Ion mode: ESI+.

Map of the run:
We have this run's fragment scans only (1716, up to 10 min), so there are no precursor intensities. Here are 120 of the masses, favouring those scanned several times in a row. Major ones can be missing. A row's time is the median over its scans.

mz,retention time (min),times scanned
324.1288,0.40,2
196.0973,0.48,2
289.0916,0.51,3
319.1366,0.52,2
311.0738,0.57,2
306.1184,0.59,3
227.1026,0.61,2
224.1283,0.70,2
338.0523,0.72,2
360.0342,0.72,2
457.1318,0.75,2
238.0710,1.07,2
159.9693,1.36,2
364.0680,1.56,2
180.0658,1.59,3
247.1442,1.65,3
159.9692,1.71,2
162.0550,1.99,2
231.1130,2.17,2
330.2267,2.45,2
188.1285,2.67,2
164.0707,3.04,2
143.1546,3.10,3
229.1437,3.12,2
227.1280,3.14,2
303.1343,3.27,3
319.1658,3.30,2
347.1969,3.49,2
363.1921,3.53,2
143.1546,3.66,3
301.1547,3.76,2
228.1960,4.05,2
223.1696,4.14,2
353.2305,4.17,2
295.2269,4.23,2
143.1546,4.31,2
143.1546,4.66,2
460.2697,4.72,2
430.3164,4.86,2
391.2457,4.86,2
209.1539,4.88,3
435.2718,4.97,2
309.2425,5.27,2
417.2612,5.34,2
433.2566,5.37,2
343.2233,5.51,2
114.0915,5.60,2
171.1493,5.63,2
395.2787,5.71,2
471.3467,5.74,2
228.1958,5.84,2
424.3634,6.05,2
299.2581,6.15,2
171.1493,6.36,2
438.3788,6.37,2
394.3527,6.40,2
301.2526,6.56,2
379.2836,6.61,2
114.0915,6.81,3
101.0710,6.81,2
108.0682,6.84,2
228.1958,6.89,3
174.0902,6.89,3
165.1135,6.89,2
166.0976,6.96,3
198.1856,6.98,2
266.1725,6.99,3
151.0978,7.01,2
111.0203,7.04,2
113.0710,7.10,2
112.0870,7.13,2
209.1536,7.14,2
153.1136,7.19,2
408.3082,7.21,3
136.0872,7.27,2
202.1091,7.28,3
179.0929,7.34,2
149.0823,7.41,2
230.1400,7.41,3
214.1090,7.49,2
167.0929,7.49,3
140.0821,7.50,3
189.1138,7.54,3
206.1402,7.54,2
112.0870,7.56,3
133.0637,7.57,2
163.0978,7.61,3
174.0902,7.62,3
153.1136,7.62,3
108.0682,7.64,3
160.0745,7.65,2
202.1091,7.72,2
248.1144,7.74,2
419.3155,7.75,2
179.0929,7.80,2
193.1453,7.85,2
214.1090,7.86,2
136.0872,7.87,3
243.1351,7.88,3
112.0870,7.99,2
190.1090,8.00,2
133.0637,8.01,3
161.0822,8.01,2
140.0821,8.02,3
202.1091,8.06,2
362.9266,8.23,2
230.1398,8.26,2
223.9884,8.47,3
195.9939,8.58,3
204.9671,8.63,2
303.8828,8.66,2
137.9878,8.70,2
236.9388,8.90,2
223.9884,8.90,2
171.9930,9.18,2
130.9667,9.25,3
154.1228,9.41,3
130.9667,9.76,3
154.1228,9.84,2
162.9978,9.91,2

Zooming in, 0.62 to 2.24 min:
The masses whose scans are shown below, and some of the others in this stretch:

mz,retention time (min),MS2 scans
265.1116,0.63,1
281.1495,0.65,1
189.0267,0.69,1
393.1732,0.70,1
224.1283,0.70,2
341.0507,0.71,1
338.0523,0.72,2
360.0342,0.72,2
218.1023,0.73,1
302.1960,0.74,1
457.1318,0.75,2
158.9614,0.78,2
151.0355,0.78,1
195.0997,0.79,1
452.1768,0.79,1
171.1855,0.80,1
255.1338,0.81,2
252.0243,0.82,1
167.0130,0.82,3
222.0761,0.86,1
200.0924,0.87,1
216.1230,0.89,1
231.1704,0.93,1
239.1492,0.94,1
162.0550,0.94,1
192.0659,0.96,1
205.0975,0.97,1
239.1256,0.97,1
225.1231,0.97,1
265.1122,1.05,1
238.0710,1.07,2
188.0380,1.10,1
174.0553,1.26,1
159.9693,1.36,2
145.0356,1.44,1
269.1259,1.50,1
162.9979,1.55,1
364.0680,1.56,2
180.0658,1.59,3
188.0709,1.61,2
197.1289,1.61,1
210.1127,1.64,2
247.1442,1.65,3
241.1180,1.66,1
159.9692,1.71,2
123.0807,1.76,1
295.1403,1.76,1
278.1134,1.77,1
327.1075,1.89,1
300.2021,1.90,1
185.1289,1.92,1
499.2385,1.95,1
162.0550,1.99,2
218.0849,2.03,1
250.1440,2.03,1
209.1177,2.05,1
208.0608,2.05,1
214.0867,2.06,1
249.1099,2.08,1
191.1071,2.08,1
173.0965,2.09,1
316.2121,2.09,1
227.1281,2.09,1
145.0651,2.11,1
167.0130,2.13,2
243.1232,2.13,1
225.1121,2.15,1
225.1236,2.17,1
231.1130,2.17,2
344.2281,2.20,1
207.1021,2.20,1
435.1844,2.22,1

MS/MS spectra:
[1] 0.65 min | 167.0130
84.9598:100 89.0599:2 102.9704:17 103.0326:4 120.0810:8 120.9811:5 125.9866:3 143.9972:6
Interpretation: Reads as inorganic or metal-containing ion. (p = 0.80)

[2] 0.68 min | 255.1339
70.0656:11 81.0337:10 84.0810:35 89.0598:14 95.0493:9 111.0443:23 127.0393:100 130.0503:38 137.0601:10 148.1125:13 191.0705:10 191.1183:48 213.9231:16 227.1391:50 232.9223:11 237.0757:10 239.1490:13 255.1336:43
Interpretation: Ion formula C12H19N2O4+; adduct and structure open. (p = 0.96). Class: Carboxylic acids and derivatives.
Annotated peaks:
  m/z 70.0656 C4H8N+
  m/z 81.0337 C5H5O+
  m/z 84.0810 C5H10N+
  m/z 89.0598 C4H9O2+
  m/z 95.0493 C6H7O+
  m/z 111.0443 C6H7O2+
  m/z 127.0393 C6H7O3+
  m/z 130.0503 C5H8NO3+
  m/z 137.0601 C8H9O2+
  m/z 148.1125 C10H14N+
  m/z 191.0705 C11H11O3+
  m/z 191.1183 C11H15N2O+
  m/z 227.1391 C11H19N2O3+
  m/z 255.1336 precursor

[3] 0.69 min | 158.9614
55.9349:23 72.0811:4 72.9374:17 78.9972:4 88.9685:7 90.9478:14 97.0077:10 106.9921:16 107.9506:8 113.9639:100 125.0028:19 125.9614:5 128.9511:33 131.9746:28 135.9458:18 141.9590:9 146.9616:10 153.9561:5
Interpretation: Reads as salt cluster ion. (p = 0.80)

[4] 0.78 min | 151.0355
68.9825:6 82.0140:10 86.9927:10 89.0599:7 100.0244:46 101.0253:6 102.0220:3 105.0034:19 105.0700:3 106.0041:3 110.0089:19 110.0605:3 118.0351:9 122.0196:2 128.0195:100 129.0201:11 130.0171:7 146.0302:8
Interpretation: Reads as magnesium adduct ion (MgC5H7N2O2+). (p = 0.79)

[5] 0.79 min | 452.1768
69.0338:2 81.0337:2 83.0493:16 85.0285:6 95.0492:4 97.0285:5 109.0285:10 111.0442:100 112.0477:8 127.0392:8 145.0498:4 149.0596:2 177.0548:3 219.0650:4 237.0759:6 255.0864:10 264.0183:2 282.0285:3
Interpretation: C18H30NO12+; most likely C18H26O12 as [M+NH4]+. No structure assigned. (p = 0.98).
Annotated peaks:
  m/z 83.0493 C5H7O+
  m/z 85.0285 C4H5O2+
  m/z 97.0285 C5H5O2+
  m/z 109.0285 C6H5O2+
  m/z 111.0442 C6H7O2+
  m/z 127.0392 C6H7O3+
  m/z 145.0498 C6H9O4+
  m/z 237.0759 C12H13O5+
  m/z 255.0864 C12H15O6+

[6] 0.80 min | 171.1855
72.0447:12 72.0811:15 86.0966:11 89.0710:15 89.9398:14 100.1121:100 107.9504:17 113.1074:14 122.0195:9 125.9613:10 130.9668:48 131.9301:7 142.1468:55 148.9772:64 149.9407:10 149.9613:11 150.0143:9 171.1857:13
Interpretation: C10H23N2+; most likely C10H22N2 as [M+H]+. No structure assigned. A better scan would help confirm this. (p = 0.83).
Annotated peaks:
  m/z 72.0811 C4H10N+
  m/z 86.0966 C5H12N+
  m/z 100.1121 C6H14N+
  m/z 113.1074 C6H13N2+
  m/z 171.1857 precursor
Candidates for C10H22N2 [M+H]+, with the chance of each:
  N,N,N',N'-tetraethylethene-1,2-diamine, CCN(C=CN(CC)CC)CC (0.16)
  other (0.84)

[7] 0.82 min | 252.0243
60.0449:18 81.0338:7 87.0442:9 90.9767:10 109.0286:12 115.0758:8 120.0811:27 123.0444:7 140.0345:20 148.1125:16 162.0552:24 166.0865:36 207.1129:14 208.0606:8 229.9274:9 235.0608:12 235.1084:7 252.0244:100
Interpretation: Unknown.

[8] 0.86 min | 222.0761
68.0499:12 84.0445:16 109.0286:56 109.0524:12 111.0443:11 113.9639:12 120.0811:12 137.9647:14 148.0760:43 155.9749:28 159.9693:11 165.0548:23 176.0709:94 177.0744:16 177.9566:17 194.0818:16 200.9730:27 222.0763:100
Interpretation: Ion formula C11H12NO4+; adduct and structure open. (p = 1.00).
Annotated peaks:
  m/z 68.0499 C4H6N+
  m/z 84.0445 C4H6NO+
  m/z 109.0286 C6H5O2+
  m/z 109.0524 C6H7NO+•
  m/z 111.0443 C6H7O2+
  m/z 120.0811 C8H10N+
  m/z 148.0760 C9H10NO+
  m/z 165.0548 C9H9O3+
  m/z 176.0709 C10H10NO2+
  m/z 194.0818 C10H12NO3+
  m/z 222.0763 precursor

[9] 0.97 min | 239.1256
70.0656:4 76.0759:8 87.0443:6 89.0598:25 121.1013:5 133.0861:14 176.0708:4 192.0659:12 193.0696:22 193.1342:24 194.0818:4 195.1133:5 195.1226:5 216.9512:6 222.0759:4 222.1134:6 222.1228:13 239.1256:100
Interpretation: Small ions: 133.0861 C6H13O3+, 89.0598 C4H9O2+, 87.0443 C4H7O2+, 76.0759 C3H10NO+, 70.0656 C4H8N+. Possible markers: 133.0861 (polyethylene glycol unit), 89.0598 (polyethylene glycol unit), 70.0656 (proline immonium).

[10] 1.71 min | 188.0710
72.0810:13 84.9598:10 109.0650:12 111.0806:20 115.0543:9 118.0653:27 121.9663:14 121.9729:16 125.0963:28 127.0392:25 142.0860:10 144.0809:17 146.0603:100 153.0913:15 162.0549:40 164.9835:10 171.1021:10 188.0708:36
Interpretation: Tentative composition C11H10NO2+. (p = 0.86).
Annotated peaks:
  m/z 115.0543 C9H7+
  m/z 118.0653 C8H8N+
  m/z 144.0809 C10H10N+
  m/z 146.0603 C9H8NO+
  m/z 162.0549 C9H8NO2+
  m/z 188.0708 precursor

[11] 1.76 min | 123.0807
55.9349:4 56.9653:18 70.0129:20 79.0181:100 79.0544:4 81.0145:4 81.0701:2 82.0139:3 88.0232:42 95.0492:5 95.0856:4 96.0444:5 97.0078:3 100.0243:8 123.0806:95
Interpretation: C8H11O+; most likely C8H10O as [M+H]+. No structure assigned. (p = 0.98).
Annotated peaks:
  m/z 79.0181 C5H3O+
  m/z 79.0544 C6H7+
  m/z 95.0492 C6H7O+
  m/z 123.0806 precursor

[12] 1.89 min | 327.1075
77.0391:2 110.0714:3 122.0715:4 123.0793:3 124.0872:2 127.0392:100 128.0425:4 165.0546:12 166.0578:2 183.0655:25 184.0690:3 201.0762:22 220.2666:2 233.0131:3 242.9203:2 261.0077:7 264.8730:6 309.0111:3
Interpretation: Mass differences fit C6H10O5 to 165.0546. Small ions: 127.0392 C6H7O3+.

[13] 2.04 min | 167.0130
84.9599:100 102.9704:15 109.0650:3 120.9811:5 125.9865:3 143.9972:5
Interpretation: Reads as inorganic or metal-containing ion. (p = 0.80)

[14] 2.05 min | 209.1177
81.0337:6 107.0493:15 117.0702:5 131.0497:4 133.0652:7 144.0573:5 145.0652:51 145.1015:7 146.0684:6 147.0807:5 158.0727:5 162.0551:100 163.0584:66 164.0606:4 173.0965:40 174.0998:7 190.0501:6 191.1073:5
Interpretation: C12H17O3+; most likely C12H16O3 as [M+H]+. No structure assigned. Some main peaks are unassigned, so the spectrum may be mixed.

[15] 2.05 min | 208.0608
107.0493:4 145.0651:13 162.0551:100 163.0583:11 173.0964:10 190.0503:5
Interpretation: C10H10NO4+; most likely C10H9NO4 as [M+H]+. No structure assigned. (p = 0.94).
Annotated peaks:
  m/z 162.0551 C9H8NO2+
  m/z 190.0503 C10H8NO3+
Candidates for C10H9NO4 [M+H]+, with the chance of each:
  2-(6-hydroxy-2-oxo-1,3-dihydroindol-3-yl)acetic acid, O=C(O)CC1C(=O)Nc2cc(O)ccc21 (0.08)
  2-(7-hydroxy-2-oxo-1,3-dihydroindol-3-yl)acetic acid, O=C(O)CC1C(=O)Nc2c(O)cccc21 (0.07)
  2-(5-hydroxy-2-oxo-1,3-dihydroindol-3-yl)acetic acid, O=C(O)CC1C(=O)Nc2ccc(O)cc21 (in silico) (0.05)
  other (0.80)

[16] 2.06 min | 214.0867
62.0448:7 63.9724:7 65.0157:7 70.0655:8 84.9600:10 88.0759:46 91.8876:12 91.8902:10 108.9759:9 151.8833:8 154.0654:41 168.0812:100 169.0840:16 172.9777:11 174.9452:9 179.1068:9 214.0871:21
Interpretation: C13H12NO2+; most likely C13H11NO2 as [M+H]+. No structure assigned. (p = 0.79).
Annotated peaks:
  m/z 154.0654 C11H8N+
  m/z 168.0812 C12H10N+
  m/z 214.0871 precursor

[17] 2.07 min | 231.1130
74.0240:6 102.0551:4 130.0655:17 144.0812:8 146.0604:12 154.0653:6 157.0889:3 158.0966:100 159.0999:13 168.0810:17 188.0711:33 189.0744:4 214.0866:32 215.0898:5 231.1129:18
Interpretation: Neutral formula C13H14N2O2 ([M+H]+); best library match Tetrahydroharman-3-carboxylic acid, SMILES c1ccc2[nH]c3c(c2c1)CC(C(=O)O)NC3C. Stereochemistry is not determined. Belongs to Alkaloids and derivatives > Harmala alkaloids.
Annotated peaks:
  m/z 74.0240 C2H4NO2+
  m/z 102.0551 C4H8NO2+
  m/z 130.0655 C9H8N+ indolylmethyl (quinolinium)
  m/z 144.0812 C10H10N+
  m/z 146.0604 C9H8NO+
  m/z 154.0653 C11H8N+
  m/z 158.0966 C11H12N+
  m/z 168.0810 C12H10N+
  m/z 188.0711 C11H10NO2+
  m/z 214.0866 C13H12NO2+
  m/z 231.1129 precursor

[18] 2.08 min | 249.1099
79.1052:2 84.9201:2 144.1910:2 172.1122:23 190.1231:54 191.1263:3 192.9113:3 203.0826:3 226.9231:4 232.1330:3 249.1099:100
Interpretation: Ion formula C12H18NaO4+; adduct and structure open. This ion alone may not settle the call.

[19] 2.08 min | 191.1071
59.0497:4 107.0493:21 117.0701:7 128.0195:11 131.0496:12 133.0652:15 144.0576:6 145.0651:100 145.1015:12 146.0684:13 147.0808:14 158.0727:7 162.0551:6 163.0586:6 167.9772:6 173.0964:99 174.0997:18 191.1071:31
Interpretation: Comes out with scan 14, and together they fit one molecule, C12H16O3, as [M+H]+ there and [M+H-H2O]+ here. That would make the ion C12H15O2+.
Annotated peaks:
  m/z 59.0497 C3H7O+
  m/z 107.0493 C7H7O+
  m/z 117.0701 C9H9+
  m/z 131.0496 C9H7O+
  m/z 133.0652 C9H9O+
  m/z 145.0651 C10H9O+
  m/z 145.1015 C11H13+
  m/z 147.0808 C10H11O+
  m/z 173.0964 C12H13O+
  m/z 191.1071 precursor

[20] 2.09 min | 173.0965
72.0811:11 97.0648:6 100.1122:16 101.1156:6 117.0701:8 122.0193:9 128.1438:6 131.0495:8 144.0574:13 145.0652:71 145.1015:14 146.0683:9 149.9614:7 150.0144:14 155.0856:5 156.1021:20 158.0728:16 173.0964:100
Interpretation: Elutes with scan 14, and the two masses fit one molecule, C12H16O3, as [M+H]+ there and [M+H-2H2O]+ here. That would make the ion C12H13O+.
Annotated peaks:
  m/z 97.0648 C6H9O+
  m/z 117.0701 C9H9+
  m/z 131.0495 C9H7O+
  m/z 144.0574 C10H8O+•
  m/z 145.0652 C10H9O+
  m/z 145.1015 C11H13+
  m/z 155.0856 C12H11+
  m/z 158.0728 C11H10O+•
  m/z 173.0964 precursor

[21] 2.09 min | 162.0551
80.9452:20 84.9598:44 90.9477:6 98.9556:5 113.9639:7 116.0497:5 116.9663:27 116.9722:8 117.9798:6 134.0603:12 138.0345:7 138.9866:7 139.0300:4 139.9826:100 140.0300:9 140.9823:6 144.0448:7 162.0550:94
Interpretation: Ion formula C9H8NO2+; adduct and structure open. Possibly formed in the source. Some main peaks are unassigned, so the spectrum may be mixed.

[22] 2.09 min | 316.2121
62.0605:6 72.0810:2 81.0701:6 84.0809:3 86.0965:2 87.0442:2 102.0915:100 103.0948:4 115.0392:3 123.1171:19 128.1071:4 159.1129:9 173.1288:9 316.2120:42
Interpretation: C16H30NO5+; most likely C16H29NO5 as [M+H]+. No structure assigned. (p = 0.89).
Annotated peaks:
  m/z 62.0605 C2H8NO+
  m/z 81.0701 C6H9+
  m/z 102.0915 C5H12NO+
  m/z 123.1171 C9H15+
  m/z 316.2120 precursor
Candidates for C16H29NO5 [M+H]+, with the chance of each:
  COC(=O)CCC(=O)OCCN1C(C)(C)CC(O)CC1(C)C (0.11)
  CC1(C)CC(OC(=O)CCCC(=O)O)CC(C)(C)N1CCO (in silico) (0.03)
  COC(=O)CCC(=O)OC1CC(C)(C)N(CCO)C(C)(C)C1 (in silico) (0.03)
  other (0.83)

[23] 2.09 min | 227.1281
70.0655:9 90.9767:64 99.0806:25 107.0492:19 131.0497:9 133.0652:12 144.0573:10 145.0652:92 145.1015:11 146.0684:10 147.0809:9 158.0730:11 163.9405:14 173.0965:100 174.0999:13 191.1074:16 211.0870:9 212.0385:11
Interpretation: C12H19O4+; most likely C12H18O4 as [M+H]+. No structure assigned. (p = 0.96).
Annotated peaks:
  m/z 99.0806 C6H11O+
  m/z 107.0492 C7H7O+
  m/z 131.0497 C9H7O+
  m/z 133.0652 C9H9O+
  m/z 144.0573 C10H8O+•
  m/z 145.0652 C10H9O+
  m/z 145.1015 C11H13+
  m/z 147.0809 C10H11O+
  m/z 158.0730 C11H10O+•
  m/z 173.0965 C12H13O+
  m/z 191.1074 C12H15O2+

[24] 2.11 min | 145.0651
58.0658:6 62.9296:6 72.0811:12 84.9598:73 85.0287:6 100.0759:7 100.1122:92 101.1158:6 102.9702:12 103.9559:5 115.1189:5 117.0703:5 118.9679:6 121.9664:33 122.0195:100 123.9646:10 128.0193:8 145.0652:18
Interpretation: Tentative composition C10H9O+. Possibly formed in the source. Some main peaks are unassigned, so the spectrum may be mixed.

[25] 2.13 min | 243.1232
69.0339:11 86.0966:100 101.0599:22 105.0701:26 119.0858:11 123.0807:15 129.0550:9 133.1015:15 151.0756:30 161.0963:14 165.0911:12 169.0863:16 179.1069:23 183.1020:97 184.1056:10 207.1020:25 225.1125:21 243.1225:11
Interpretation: Mass differences fit H2O to 225.1125, 2 H2O to 207.1020, C2H4O2 to 183.1020, CH2O2 + H2O to 179.1069. Small ions: 169.0863 C9H13O3+, 133.1015 C10H13+, 129.0550 C6H9O3+, 123.0807 C8H11O+, 119.0858 C9H11+, 105.0701 C8H9+, 101.0599 C5H9O2+, 86.0966 C5H12N+, 69.0339 C4H5O+. Possible markers: 86.0966 (leucine or isoleucine immonium).

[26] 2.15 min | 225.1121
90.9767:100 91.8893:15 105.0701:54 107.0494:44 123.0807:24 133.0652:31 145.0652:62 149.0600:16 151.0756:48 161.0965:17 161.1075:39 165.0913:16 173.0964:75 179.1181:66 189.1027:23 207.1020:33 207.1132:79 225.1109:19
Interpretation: C12H17O4+; most likely C12H16O4 as [M+H]+. No structure assigned.

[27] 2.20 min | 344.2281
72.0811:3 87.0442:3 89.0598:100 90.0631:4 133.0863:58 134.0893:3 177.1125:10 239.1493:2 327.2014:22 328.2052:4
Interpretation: Best structure, with high confidence: heptaethylene glycol, OCCOCCOCCOCCOCCOCCOCCO (C14H30O8, [M+NH4]+). (p = 0.96).
Annotated peaks:
  m/z 89.0598 C4H9O2+ from *CCOCCO
  m/z 133.0863 C6H13O3+ from *CCOCCOCCO
  m/z 177.1125 C8H17O4+ from *CCOCCOCCOCCO
  m/z 327.2014 C14H31O8+
Candidates for C14H30O8 [M+NH4]+, with the chance of each:
  heptaethylene glycol, OCCOCCOCCOCCOCCOCCOCCO (0.96)
  other (0.04)

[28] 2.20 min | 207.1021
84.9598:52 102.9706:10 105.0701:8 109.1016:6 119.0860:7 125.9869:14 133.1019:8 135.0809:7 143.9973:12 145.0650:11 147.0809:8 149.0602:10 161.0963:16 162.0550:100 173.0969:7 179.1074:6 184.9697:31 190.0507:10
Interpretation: Elutes with scan 26, and the two masses fit one molecule, C12H16O4, as [M+H]+ there and [M+H-H2O]+ here. That would make the ion C12H15O3+.

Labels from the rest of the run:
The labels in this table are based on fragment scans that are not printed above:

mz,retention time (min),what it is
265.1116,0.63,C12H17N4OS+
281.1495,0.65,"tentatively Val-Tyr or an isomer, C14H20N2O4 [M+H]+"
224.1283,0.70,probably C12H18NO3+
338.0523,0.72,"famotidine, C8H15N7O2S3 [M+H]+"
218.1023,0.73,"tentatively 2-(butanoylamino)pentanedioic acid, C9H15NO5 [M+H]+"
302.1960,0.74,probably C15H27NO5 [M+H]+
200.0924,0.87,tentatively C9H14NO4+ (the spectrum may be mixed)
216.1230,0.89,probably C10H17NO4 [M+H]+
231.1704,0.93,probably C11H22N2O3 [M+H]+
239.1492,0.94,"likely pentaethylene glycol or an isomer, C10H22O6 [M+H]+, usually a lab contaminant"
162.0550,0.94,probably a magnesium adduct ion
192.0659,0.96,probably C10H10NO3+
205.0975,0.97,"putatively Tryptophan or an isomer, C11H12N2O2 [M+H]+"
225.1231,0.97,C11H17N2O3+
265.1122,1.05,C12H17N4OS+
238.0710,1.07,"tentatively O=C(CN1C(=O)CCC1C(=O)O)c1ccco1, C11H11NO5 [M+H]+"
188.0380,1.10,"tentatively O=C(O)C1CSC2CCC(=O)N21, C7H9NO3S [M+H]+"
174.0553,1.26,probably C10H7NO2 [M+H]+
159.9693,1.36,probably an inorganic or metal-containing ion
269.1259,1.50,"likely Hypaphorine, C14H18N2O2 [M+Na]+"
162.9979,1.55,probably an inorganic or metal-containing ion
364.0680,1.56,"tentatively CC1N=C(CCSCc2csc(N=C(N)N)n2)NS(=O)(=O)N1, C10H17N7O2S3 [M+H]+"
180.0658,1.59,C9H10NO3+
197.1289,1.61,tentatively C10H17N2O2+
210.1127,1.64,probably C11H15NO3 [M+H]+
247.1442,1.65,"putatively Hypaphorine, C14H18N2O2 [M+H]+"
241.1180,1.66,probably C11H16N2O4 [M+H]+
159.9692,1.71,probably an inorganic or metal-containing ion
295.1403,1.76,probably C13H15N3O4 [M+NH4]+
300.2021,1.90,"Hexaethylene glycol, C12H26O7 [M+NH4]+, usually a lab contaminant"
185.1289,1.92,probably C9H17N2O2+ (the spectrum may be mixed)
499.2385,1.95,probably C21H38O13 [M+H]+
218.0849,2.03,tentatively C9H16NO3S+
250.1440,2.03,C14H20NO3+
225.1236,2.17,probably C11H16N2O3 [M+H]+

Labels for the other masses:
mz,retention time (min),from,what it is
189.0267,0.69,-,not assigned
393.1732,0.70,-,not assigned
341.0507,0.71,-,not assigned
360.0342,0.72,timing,probably [M+Na]+ of the molecule that gives 338.0523 (famotidine)
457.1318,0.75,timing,probably [M+Na]+ of the molecule that gives 452.1768 (C18H26O12)
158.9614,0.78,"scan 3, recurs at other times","probably a salt cluster ion (perhaps background, or a peak's tail)"
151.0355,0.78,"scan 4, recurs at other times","probably a magnesium adduct ion (perhaps background, or a peak's tail)"
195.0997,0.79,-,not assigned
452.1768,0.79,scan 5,probably C18H26O12 [M+NH4]+
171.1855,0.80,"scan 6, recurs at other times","probably C10H22N2 [M+H]+ (perhaps background, or a peak's tail)"
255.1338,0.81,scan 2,C12H19N2O4+
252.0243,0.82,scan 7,not assigned
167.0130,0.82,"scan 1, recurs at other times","probably an inorganic or metal-containing ion (perhaps background, or a peak's tail)"
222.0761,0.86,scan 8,C11H12NO4+
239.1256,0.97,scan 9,not assigned
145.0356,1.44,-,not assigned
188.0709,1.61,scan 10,tentatively C11H10NO2+
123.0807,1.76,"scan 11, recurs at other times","probably C8H10O [M+H]+ (perhaps background, or a peak's tail)"
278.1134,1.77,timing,probably [M+H]+ of the molecule that gives 295.1403 (C13H15N3O4)
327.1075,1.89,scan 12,not assigned
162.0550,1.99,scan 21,probably C9H8NO2+ (the spectrum may be mixed)
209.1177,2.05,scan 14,probably C12H16O3 [M+H]+ (the spectrum may be mixed)
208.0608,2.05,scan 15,probably C10H9NO4 [M+H]+
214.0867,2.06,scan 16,probably C13H11NO2 [M+H]+
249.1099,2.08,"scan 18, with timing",probably [M+Na]+ of the molecule that gives 227.1281 (C12H18O4)
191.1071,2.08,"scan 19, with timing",probably [M+H-2H2O]+ of the molecule that gives 227.1281 (C12H18O4)
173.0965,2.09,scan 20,probably C12H13O+
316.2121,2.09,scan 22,probably C16H29NO5 [M+H]+
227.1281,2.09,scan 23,probably C12H18O4 [M+H]+
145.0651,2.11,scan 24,tentatively C10H9O+ (the spectrum may be mixed)
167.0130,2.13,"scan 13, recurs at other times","probably an inorganic or metal-containing ion (perhaps background, or a peak's tail)"
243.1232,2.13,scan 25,not assigned
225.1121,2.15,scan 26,probably C12H16O4 [M+H]+
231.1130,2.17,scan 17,"putatively Tetrahydroharman-3-carboxylic acid, C13H14N2O2 [M+H]+"
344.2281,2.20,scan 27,"heptaethylene glycol, C14H30O8 [M+NH4]+, usually a lab contaminant"
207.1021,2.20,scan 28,tentatively C12H15O3+ (the spectrum may be mixed)
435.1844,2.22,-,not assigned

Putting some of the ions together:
- At 0.72 min, 2 masses probably come from one molecule, famotidine (C8H15N7O2S3): 338.0523 [M+H]+ and 360.0342 [M+Na]+.
- At 0.79 min, 2 masses probably come from one molecule, C18H26O12: 452.1768 [M+NH4]+ and 457.1318 [M+Na]+.
- At 1.76 min, 2 masses probably come from one molecule, C13H15N3O4: 295.1403 [M+NH4]+ and 278.1134 [M+H]+.
- At 2.09 min, 3 masses probably come from one molecule, C12H18O4: 227.1281 [M+H]+, 249.1099 [M+Na]+ and 191.1071 [M+H-2H2O]+.